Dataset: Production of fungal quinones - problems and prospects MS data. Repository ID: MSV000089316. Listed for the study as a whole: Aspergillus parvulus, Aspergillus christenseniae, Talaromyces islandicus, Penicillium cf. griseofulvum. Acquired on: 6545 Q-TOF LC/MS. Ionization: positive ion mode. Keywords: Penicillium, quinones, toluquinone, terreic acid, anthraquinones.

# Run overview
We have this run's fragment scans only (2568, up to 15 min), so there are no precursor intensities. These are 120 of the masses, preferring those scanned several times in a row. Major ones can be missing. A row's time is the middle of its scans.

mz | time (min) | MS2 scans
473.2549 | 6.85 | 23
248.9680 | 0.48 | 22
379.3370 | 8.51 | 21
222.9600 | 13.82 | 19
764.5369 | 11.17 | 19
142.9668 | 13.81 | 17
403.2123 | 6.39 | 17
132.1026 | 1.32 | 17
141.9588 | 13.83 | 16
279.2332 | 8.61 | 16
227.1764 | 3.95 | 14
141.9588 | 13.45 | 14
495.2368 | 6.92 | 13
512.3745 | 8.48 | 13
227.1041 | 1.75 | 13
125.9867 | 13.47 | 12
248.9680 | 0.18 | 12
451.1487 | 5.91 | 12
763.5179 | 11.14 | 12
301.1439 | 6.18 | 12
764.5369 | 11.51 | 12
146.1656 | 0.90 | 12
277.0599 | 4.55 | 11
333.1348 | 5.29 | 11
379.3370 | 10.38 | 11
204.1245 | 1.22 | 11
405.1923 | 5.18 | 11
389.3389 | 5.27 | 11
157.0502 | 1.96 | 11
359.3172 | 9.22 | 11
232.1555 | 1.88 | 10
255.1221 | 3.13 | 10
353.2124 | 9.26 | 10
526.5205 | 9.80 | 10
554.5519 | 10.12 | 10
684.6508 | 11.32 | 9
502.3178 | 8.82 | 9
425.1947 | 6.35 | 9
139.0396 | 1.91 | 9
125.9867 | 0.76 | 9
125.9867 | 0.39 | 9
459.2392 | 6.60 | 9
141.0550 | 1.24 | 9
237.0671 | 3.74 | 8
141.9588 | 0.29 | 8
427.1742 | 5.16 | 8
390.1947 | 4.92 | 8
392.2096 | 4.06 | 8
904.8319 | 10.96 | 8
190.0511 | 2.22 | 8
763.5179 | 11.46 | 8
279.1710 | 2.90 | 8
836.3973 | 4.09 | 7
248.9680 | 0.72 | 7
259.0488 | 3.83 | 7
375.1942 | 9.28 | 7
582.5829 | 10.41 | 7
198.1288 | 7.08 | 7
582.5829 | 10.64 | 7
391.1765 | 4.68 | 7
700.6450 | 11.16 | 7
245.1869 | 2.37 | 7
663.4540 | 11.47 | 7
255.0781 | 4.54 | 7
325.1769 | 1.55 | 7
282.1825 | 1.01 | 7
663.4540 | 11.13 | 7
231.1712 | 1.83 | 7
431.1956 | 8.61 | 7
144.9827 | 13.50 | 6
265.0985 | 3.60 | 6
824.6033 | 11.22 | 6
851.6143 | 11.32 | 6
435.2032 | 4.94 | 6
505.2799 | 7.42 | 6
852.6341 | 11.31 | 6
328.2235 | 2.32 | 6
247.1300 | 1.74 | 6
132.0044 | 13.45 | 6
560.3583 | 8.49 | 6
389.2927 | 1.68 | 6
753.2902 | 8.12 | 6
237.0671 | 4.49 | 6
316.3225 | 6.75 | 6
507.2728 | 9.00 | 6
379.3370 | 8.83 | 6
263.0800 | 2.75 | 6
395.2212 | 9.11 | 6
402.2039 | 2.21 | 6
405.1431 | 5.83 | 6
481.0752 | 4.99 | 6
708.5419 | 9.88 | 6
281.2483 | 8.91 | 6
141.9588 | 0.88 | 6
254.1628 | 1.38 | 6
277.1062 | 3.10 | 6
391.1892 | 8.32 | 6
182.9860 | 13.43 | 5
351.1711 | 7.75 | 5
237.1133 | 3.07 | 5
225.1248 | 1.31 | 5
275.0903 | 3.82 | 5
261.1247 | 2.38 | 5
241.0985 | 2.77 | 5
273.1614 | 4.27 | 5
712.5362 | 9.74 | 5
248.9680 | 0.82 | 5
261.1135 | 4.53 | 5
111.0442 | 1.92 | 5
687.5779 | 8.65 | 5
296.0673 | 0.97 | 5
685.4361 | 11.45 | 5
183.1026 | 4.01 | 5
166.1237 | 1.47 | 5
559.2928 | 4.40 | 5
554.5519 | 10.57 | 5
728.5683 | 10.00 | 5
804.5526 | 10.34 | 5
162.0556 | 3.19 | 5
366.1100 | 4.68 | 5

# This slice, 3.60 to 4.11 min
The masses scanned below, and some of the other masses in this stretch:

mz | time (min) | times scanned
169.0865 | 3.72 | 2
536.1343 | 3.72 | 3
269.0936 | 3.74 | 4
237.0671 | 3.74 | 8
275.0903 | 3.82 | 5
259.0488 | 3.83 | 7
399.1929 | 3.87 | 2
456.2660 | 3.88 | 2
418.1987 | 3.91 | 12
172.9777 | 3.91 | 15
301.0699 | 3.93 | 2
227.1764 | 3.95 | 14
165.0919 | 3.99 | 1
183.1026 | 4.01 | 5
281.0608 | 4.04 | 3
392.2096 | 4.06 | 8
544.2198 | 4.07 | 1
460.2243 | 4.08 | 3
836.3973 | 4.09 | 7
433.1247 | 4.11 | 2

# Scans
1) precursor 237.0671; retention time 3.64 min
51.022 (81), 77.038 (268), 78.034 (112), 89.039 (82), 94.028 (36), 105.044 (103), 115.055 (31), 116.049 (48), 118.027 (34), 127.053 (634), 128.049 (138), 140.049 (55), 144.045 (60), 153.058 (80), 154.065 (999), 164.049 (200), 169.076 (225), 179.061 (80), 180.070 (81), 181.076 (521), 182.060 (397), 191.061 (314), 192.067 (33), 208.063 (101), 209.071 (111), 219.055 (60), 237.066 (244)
The ion is C14H9N2O2+. (p = 1.00).
Fragment ions: 237.066 = C14H9N2O2+ precursor | 209.071 = C13H9N2O+ | 208.063 = C13H8N2O+• | 191.061 = C13H7N2+ | 182.060 = C12H8NO+ | 181.076 = C12H9N2+ | 154.065 = C11H8N+ | 144.045 = C9H6NO+ | 140.049 = C10H6N+ | 128.049 = C9H6N+ | 127.053 = C10H7+ | 116.049 = C8H6N+ | 105.044 = C6H5N2+ | 89.039 = C7H5+ | 78.034 = C5H4N+ | 77.038 = C6H5+ | 51.022 = C4H3+

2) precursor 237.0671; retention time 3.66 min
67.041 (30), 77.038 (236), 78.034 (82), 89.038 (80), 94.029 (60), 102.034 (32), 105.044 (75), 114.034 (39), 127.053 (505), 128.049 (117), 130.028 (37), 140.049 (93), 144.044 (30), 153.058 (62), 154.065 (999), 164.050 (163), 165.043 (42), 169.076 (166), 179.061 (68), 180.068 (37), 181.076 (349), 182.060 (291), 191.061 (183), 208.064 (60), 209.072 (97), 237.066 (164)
The ion is C14H9N2O2+. (p = 1.00).
Fragment ions: 237.066 = C14H9N2O2+ precursor | 209.072 = C13H9N2O+ | 191.061 = C13H7N2+ | 182.060 = C12H8NO+ | 181.076 = C12H9N2+ | 179.061 = C12H7N2+ | 154.065 = C11H8N+ | 140.049 = C10H6N+ | 128.049 = C9H6N+ | 127.053 = C10H7+ | 105.044 = C6H5N2+ | 94.029 = C5H4NO+ | 89.038 = C7H5+ | 78.034 = C5H4N+ | 77.038 = C6H5+

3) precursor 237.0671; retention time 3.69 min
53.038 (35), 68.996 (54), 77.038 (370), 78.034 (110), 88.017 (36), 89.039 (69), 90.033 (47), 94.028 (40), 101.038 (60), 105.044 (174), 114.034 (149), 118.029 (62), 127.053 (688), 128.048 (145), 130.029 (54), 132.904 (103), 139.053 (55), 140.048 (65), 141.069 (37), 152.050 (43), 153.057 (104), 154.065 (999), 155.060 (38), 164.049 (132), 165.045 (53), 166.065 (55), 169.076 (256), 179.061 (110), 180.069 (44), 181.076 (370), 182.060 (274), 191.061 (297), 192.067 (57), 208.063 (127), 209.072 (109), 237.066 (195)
The ion is C14H9N2O2+. (p = 1.00).
Fragment ions: 237.066 = C14H9N2O2+ precursor | 209.072 = C13H9N2O+ | 208.063 = C13H8N2O+• | 191.061 = C13H7N2+ | 182.060 = C12H8NO+ | 181.076 = C12H9N2+ | 179.061 = C12H7N2+ | 166.065 = C12H8N+ | 154.065 = C11H8N+ | 153.057 = C11H7N+• | 140.048 = C10H6N+ | 139.053 = C11H7+ | 128.048 = C9H6N+ | 127.053 = C10H7+ | 118.029 = C7H4NO+ | 105.044 = C6H5N2+ | 101.038 = C8H5+ | 94.028 = C5H4NO+ | 90.033 = C6H4N+ | 89.039 = C7H5+ | 78.034 = C5H4N+ | 77.038 = C6H5+ | 68.996 = C3HO2+

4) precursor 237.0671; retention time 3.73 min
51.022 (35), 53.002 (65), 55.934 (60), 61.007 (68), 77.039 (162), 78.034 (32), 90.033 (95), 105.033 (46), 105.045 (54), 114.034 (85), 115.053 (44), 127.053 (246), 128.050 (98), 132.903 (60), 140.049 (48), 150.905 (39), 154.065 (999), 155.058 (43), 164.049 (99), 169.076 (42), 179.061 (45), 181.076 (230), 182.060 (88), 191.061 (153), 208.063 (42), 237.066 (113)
The ion is C14H9N2O2+. (p = 1.00).
Fragment ions: 237.066 = C14H9N2O2+ precursor | 191.061 = C13H7N2+ | 182.060 = C12H8NO+ | 181.076 = C12H9N2+ | 179.061 = C12H7N2+ | 154.065 = C11H8N+ | 140.049 = C10H6N+ | 128.050 = C9H6N+ | 127.053 = C10H7+ | 105.045 = C6H5N2+ | 105.033 = C7H5O+ | 90.033 = C6H4N+ | 77.039 = C6H5+ | 53.002 = C3HO+

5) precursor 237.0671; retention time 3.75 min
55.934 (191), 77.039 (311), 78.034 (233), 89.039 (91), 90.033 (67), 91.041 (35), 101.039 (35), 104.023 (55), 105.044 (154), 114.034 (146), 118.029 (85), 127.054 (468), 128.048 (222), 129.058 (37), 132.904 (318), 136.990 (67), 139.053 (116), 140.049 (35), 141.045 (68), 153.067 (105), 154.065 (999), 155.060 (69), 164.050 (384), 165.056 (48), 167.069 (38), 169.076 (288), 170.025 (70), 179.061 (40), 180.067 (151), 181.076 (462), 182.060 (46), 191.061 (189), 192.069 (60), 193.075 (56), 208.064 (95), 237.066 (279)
The ion is C14H9N2O2+. (p = 1.00).
Fragment ions: 237.066 = C14H9N2O2+ precursor | 193.075 = C13H9N2+ | 191.061 = C13H7N2+ | 182.060 = C12H8NO+ | 181.076 = C12H9N2+ | 180.067 = C12H8N2+• | 179.061 = C12H7N2+ | 155.060 = C10H7N2+ | 154.065 = C11H8N+ | 141.045 = C9H5N2+ | 139.053 = C11H7+ | 128.048 = C9H6N+ | 127.054 = C10H7+ | 118.029 = C7H4NO+ | 105.044 = C6H5N2+ | 90.033 = C6H4N+ | 89.039 = C7H5+ | 78.034 = C5H4N+ | 77.039 = C6H5+

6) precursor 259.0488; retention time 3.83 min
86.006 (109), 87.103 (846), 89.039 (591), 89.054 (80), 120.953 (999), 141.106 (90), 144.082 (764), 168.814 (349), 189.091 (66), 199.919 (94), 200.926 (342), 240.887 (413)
Tentative composition C14H8N2NaO2+. This ion alone may not settle the call. Some main peaks are unassigned, so the spectrum may be mixed.

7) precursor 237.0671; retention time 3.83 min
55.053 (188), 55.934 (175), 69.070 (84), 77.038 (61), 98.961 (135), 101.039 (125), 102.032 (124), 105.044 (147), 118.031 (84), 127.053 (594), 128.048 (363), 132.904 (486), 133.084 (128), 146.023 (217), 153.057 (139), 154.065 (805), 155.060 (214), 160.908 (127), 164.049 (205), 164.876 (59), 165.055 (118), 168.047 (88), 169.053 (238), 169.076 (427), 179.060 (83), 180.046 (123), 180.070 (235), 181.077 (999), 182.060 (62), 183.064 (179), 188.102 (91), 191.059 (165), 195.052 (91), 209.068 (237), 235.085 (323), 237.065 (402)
Ion C14H9N2O2+, likely [M+H]+ of C14H8N2O2; structure open. (p = 0.79).
Fragment ions: 237.065 = C14H9N2O2+ precursor | 191.059 = C13H7N2+ | 182.060 = C12H8NO+ | 179.060 = C12H7N2+ | 169.053 = C11H7NO+• | 155.060 = C10H7N2+ | 154.065 = C11H8N+ | 153.057 = C11H7N+• | 128.048 = C9H6N+ | 127.053 = C10H7+ | 105.044 = C6H5N2+ | 102.032 = C7H4N+ | 101.039 = C8H5+ | 77.038 = C6H5+
Chance of each structure for C14H8N2O2 [M+H]+: 11-Hydroxycanthin-6-one, O=c1cccc2c1c1cc[nH]c3ccc(=O)n2c31, p=23% | not listed, p=77%

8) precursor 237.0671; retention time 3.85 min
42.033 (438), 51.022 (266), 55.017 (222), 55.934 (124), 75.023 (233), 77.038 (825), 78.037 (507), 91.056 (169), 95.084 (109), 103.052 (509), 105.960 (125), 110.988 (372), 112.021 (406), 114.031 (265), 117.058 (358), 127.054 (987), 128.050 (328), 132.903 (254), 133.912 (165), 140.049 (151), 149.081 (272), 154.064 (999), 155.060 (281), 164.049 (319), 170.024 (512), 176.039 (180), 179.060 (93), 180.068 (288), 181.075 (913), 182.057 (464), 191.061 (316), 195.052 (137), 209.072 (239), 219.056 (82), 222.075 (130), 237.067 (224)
Tentative composition C14H9N2O2+. (p = 0.83).
Fragment ions: 237.067 = C14H9N2O2+ precursor | 209.072 = C13H9N2O+ | 191.061 = C13H7N2+ | 181.075 = C12H9N2+ | 180.068 = C12H8N2+• | 179.060 = C12H7N2+ | 155.060 = C10H7N2+ | 154.064 = C11H8N+ | 140.049 = C10H6N+ | 128.050 = C9H6N+ | 127.054 = C10H7+ | 77.038 = C6H5+ | 55.017 = C3H3O+ | 51.022 = C4H3+

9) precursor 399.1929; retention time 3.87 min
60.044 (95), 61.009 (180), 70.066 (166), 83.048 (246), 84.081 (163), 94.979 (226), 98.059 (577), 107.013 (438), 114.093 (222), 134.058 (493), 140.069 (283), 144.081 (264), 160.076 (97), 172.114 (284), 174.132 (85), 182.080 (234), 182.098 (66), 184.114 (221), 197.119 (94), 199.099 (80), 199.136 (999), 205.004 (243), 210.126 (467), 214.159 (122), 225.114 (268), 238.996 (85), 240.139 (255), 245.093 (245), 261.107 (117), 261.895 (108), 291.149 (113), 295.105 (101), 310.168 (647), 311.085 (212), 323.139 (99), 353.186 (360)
Ion C22H27N2O5+, likely [M+H]+ of C22H26N2O5; structure open. (p = 0.80).
Fragment ions: 353.186 = C21H25N2O3+ | 323.139 = C19H19N2O3+ | 310.168 = C19H22N2O2+• | 295.105 = C17H15N2O3+ | 291.149 = C19H19N2O+ | 245.093 = C13H13N2O3+ | 225.114 = C15H15NO+• | 214.159 = C15H20N+ | 210.126 = C15H16N+ | 199.136 = C14H17N+• | 182.080 = C9H12NO3+ | 160.076 = C10H10NO+ | 144.081 = C10H10N+ | 140.069 = C7H10NO2+ | 98.059 = C5H8NO+ | 84.081 = C5H10N+ | 83.048 = C5H7O+ | 70.066 = C4H8N+ | 60.044 = C2H6NO+

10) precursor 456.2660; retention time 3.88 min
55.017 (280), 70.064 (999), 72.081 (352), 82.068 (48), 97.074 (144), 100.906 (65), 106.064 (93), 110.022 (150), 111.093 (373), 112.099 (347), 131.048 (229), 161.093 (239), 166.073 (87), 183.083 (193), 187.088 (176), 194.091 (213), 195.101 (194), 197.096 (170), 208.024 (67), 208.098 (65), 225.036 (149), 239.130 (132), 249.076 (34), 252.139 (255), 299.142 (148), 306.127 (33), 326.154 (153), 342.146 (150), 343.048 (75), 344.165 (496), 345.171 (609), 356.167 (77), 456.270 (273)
Small ions: 72.081 C4H10N+, 55.017 C3H3O+.

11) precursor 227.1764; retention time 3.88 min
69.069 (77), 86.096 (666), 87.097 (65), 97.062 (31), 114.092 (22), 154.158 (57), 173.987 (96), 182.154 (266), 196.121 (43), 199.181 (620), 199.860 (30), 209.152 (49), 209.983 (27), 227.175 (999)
The ion is C12H23N2O2+. (p = 1.00). Class: Carboxylic acids and derivatives.
Fragment ions: 227.175 = C12H23N2O2+ precursor | 199.181 = C11H23N2O+ | 182.154 = C11H20NO+ | 154.158 = C10H20N+ | 86.096 = C5H12N+ | 69.069 = C5H9+

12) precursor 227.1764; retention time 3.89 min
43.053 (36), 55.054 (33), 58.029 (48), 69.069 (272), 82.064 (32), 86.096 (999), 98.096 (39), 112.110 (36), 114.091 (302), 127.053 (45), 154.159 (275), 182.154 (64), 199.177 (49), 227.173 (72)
The ion is C12H23N2O2+. (p = 1.00). Class: Carboxylic acids and derivatives.
Fragment ions: 227.173 = C12H23N2O2+ precursor | 182.154 = C11H20NO+ | 154.159 = C10H20N+ | 114.091 = C6H12NO+ | 86.096 = C5H12N+ | 69.069 = C5H9+ | 58.029 = C2H4NO+

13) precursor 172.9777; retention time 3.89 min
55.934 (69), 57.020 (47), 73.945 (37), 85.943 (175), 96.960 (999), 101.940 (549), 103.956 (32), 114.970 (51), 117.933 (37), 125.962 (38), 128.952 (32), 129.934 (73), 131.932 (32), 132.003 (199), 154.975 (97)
Likely inorganic or metal-containing ion. (p = 0.80)

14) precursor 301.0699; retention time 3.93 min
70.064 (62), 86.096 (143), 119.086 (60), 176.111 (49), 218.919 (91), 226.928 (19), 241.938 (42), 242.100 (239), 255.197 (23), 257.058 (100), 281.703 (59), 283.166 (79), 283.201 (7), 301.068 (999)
Small ions: 119.086 C9H11+, 86.096 C5H12N+, 70.064 C4H8N+. Commonly read as 86.096 (leucine or isoleucine immonium), 70.064 (proline immonium), though other structures fit.

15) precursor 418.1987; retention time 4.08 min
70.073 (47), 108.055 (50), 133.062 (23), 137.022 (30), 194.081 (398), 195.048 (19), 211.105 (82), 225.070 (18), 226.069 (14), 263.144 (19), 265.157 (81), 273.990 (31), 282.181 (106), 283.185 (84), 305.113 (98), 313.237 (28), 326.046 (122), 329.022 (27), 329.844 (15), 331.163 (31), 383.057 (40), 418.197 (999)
Tentative composition C21H28N3O6+. (p = 0.58).
Fragment ions: 418.197 = C21H28N3O6+ precursor | 331.163 = C18H23N2O4+ | 305.113 = C15H17N2O5+ | 282.181 = C14H24N3O3+ | 265.157 = C19H21O+ | 263.144 = C19H19O+ | 194.081 = C10H12NO3+ | 137.022 = C7H5O3+ | 108.055 = C5H6N3+
Chance of each structure for C21H27N3O6 [M+H]+: O=C(NCCCCNCCCNC(=O)c1cccc(O)c1O)c1cccc(O)c1O, p=22% | mygalin, O=C(NCCCCNCCCNC(=O)c1cc(O)ccc1O)c1cc(O)ccc1O, p=7% | CN(CCCNC(=O)c1cccc(O)c1O)CCCNC(=O)c1cccc(O)c1O (in silico), p=4% | not listed, p=67%

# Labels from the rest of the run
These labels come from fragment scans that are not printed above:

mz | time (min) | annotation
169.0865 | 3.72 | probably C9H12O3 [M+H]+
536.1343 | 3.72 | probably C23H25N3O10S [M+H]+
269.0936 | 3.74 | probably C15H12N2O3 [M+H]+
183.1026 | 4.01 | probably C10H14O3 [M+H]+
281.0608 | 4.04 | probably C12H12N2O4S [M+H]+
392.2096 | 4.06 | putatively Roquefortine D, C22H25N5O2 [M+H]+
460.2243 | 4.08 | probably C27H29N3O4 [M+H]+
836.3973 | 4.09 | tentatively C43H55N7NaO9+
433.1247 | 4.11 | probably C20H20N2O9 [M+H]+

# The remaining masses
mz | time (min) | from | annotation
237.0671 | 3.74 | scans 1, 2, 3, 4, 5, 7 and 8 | probably C14H8N2O2 [M+H]+
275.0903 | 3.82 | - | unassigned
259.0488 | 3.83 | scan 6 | tentatively C14H8N2NaO2+ (the spectrum may be mixed)
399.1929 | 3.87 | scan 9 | probably C22H26N2O5 [M+H]+
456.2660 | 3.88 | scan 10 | unassigned
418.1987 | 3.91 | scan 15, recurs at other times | tentatively C21H28N3O6+ (perhaps background, or a peak's tail)
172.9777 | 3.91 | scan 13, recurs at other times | probably an inorganic or metal-containing ion (perhaps background, or a peak's tail)
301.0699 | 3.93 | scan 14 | unassigned
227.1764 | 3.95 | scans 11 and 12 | C12H23N2O2+
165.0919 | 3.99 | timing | probably [M+H-H2O]+ of the molecule that gives 183.1026 (C10H14O3)
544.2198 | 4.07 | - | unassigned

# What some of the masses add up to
- At 4.01 min, 2 masses probably come from one molecule, C10H14O3: 183.1026 [M+H]+ and 165.0919 [M+H-H2O]+.